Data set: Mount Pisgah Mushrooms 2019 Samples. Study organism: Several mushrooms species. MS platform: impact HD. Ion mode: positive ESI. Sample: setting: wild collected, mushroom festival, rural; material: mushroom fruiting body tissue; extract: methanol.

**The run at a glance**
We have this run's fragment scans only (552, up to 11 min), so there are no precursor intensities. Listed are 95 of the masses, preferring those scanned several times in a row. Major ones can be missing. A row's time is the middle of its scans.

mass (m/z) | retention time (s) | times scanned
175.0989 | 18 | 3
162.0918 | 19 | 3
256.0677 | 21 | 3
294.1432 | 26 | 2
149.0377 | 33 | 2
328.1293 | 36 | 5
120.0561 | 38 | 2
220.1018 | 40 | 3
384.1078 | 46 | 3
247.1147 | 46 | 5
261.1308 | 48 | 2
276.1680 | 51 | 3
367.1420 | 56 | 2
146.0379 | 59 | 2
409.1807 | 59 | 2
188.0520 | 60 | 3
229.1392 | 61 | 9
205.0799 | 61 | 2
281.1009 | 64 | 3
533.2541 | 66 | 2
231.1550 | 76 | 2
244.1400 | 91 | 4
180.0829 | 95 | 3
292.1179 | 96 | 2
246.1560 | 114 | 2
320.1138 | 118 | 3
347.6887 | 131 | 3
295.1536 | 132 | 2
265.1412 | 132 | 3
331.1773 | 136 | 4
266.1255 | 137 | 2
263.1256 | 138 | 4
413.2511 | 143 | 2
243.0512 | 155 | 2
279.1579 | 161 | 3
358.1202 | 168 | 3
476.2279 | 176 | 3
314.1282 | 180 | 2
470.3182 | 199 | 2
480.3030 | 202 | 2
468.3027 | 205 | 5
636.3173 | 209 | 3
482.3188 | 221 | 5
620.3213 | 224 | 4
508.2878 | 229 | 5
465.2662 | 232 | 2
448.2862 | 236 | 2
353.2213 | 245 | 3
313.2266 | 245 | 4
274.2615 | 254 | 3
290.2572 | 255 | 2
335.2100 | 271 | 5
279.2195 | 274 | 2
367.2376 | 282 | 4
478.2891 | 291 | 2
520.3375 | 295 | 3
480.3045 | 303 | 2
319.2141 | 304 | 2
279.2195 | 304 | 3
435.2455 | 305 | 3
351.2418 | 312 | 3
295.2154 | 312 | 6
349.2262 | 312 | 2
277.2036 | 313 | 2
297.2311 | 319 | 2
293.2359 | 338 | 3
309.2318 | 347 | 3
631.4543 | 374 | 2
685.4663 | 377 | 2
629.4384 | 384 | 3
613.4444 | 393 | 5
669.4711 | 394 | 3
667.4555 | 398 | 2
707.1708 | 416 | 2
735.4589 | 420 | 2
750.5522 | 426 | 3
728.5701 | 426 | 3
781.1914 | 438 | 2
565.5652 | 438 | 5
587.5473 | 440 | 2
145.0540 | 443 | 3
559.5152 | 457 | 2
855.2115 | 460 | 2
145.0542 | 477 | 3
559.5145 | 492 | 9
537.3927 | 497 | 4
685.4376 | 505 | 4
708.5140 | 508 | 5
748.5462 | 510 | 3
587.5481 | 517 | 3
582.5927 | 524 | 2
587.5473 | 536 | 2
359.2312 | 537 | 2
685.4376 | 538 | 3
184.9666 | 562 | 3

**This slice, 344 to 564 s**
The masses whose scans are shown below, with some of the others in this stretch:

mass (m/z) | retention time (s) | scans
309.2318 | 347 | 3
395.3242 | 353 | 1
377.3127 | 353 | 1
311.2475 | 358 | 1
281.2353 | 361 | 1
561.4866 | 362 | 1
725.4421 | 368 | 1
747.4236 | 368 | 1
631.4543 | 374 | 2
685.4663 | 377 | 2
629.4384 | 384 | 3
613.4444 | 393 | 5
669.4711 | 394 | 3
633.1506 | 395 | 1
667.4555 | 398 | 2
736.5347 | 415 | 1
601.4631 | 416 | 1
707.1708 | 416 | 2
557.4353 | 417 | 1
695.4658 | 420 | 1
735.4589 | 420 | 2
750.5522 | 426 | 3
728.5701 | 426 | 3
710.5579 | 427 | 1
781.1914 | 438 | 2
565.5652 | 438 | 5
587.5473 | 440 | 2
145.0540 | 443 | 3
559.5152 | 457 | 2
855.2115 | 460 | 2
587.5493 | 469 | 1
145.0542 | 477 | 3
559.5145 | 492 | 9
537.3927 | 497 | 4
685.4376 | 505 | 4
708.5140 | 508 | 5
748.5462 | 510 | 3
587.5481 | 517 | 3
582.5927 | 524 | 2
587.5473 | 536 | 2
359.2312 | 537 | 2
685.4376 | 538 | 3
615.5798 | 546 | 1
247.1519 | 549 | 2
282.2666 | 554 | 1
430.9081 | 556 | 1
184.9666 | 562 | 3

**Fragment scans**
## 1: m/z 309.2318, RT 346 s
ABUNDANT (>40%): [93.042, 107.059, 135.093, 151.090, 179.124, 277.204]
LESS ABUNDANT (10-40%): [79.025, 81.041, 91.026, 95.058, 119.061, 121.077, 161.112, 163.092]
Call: Neutral losses: CH4O to 277.204.

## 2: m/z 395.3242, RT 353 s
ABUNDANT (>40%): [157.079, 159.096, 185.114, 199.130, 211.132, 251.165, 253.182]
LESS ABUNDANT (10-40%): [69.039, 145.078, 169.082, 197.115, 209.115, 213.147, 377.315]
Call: No confident match or formula.

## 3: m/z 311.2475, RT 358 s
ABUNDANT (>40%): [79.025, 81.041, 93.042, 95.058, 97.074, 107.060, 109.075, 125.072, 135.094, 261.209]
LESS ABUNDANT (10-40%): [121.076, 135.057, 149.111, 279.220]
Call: Neutral losses: CH4O to 279.220. By mass alone: 121.076 C7H9N2+, 109.075 C6H9N2+, 107.060 C6H7N2+.

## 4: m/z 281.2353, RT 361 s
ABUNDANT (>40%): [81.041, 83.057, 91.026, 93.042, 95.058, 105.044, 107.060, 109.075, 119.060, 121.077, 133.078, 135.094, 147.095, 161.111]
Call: Unknown.

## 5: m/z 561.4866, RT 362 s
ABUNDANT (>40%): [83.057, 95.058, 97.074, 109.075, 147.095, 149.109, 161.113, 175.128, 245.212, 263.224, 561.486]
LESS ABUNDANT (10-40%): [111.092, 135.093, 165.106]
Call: By mass alone: 111.092 C6H11N2+.

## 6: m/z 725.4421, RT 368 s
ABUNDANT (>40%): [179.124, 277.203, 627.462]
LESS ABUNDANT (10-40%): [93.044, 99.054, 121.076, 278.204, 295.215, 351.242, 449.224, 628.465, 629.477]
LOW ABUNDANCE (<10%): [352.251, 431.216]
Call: Neutral losses: H3PO4 to 627.462. By mass alone: 121.076 C7H9N2+.

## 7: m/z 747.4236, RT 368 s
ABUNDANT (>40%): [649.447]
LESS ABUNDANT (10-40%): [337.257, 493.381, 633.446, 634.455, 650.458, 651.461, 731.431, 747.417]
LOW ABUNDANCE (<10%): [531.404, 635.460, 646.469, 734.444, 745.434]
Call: A weak lead: PA 36:6;O2, C39H65O10P, [M+Na]+.
Peak assignments:
  747.417: C39H65NaO10P+ precursor
  651.461: C39H64NaO6+ (loss of HO4P)
  649.447: C39H62NaO6+ (loss of H3PO4)
  337.257: C17H37O6+

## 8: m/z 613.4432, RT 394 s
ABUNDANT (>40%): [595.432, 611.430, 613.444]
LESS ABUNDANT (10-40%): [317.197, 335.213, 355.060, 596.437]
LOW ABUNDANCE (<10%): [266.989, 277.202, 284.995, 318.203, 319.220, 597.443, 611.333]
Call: Ion formula probably C36H62NaO6+. A better scan would help confirm this.

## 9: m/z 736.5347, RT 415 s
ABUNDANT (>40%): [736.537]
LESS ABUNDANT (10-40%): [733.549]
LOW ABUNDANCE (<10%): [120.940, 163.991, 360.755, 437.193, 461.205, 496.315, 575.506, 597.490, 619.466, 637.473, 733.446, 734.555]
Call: Ion formula probably C40H75NNaO9+. This ion alone may not settle the call.

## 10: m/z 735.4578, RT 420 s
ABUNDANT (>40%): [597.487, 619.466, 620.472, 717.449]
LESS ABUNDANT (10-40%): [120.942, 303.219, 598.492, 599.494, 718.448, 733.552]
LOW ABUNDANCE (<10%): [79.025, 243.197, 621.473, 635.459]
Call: Ion formula probably C39H69NaO9P+. A better scan would help confirm this.

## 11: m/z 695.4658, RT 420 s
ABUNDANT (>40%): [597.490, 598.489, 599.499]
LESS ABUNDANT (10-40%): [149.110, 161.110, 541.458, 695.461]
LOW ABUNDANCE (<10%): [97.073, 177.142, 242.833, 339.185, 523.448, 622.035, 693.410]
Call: Composition C37H69NaO8P+; not identified further. A better scan would help confirm this.

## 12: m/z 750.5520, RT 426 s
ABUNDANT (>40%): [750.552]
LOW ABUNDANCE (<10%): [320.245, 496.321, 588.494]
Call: Composition C41H77NNaO9+; not identified further.
Peak assignments:
  750.552: C41H77NNaO9+ precursor
  588.494: C35H67NNaO4+
  320.245: C16H34NO5+

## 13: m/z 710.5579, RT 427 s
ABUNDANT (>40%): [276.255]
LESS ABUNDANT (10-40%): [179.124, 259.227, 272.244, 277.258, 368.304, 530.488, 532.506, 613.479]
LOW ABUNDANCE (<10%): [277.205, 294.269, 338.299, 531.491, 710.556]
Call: Ion formula probably C41H76NO8+. A better scan would help confirm this.

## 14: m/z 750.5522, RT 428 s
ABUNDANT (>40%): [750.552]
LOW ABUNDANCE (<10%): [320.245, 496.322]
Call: Likely formula C41H77NO9 ([M+Na]+, ion C41H77NNaO9+). Likely class: Sphingolipids. A better scan would help confirm this.
Peak assignments:
  750.552: C41H77NNaO9+ precursor
  496.322: C25H47NNaO7+

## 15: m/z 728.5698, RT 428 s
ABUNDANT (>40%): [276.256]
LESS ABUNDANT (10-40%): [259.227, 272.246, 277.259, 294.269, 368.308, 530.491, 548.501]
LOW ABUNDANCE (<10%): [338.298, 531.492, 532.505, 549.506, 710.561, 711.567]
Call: Elutes with scan 14, and together they fit one molecule, C41H77NO9, as [M+Na]+ there and [M+H]+ here. That would make the ion C41H78NO9+.

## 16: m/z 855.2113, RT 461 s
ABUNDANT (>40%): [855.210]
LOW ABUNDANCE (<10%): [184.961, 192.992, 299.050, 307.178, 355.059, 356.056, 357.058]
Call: Ion formula probably C42H40NaO18+. A better scan would help confirm this.
Peak assignments:
  855.210: C42H40NaO18+ precursor
  357.058: C16H14NaO8+

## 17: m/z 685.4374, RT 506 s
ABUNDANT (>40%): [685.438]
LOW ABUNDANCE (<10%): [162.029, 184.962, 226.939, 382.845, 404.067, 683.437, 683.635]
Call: Composition C42H63NaO4P+; not identified further. This ion alone may not settle the call.

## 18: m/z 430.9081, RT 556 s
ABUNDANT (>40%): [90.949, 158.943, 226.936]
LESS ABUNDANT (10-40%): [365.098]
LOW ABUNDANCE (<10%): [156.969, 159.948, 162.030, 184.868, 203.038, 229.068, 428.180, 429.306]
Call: Reads as inorganic or metal-containing ion.

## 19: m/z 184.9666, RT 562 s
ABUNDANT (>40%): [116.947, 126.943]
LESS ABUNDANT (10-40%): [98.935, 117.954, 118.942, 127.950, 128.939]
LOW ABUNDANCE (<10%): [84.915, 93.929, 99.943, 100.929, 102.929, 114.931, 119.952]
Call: Reads as inorganic or metal-containing ion.

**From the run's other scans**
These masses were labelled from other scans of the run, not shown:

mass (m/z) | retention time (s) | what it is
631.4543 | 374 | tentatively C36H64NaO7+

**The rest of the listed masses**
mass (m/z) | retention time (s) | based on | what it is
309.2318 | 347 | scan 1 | not assigned
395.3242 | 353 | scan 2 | not assigned
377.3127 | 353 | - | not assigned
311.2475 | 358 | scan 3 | not assigned
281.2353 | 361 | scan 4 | not assigned
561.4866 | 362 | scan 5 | not assigned
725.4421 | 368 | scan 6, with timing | probably [M+H]+ of the molecule that gives 747.4236 (tentatively PA 36:6;O2)
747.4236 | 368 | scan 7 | tentatively PA 36:6;O2, C39H65O10P [M+Na]+
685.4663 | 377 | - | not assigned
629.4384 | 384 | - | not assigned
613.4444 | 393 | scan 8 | tentatively C36H62NaO6+
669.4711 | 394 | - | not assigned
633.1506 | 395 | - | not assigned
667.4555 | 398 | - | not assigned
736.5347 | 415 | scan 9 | tentatively C40H75NNaO9+
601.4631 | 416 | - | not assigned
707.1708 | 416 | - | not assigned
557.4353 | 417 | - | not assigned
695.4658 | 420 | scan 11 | probably C37H69NaO8P+
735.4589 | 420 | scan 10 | tentatively C39H69NaO9P+
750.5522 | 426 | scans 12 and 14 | probably C41H77NO9 [M+Na]+
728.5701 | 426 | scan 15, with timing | probably [M+H]+ of the molecule that gives 750.5522 (C41H77NO9)
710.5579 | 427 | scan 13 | tentatively C41H76NO8+
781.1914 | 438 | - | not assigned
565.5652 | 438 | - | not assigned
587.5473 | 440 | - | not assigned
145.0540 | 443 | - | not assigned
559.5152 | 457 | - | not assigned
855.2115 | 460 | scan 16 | tentatively C42H40NaO18+
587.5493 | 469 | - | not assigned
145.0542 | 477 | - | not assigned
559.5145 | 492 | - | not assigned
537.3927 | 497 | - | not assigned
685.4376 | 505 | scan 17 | probably C42H63NaO4P+
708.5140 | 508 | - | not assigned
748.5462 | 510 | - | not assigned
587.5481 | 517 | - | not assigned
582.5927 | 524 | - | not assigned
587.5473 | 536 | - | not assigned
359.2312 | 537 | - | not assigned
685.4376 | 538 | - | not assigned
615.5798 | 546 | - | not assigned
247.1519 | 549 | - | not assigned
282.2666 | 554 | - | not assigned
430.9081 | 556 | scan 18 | probably an inorganic or metal-containing ion
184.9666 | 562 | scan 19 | probably an inorganic or metal-containing ion

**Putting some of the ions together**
- At 368 s, 2 masses probably come from one molecule, tentatively PA 36:6;O2 (C39H65O10P): 747.4236 [M+Na]+ and 725.4421 [M+H]+.
- At 426 s, 2 masses probably come from one molecule, C41H77NO9: 750.5522 [M+Na]+ and 728.5701 [M+H]+.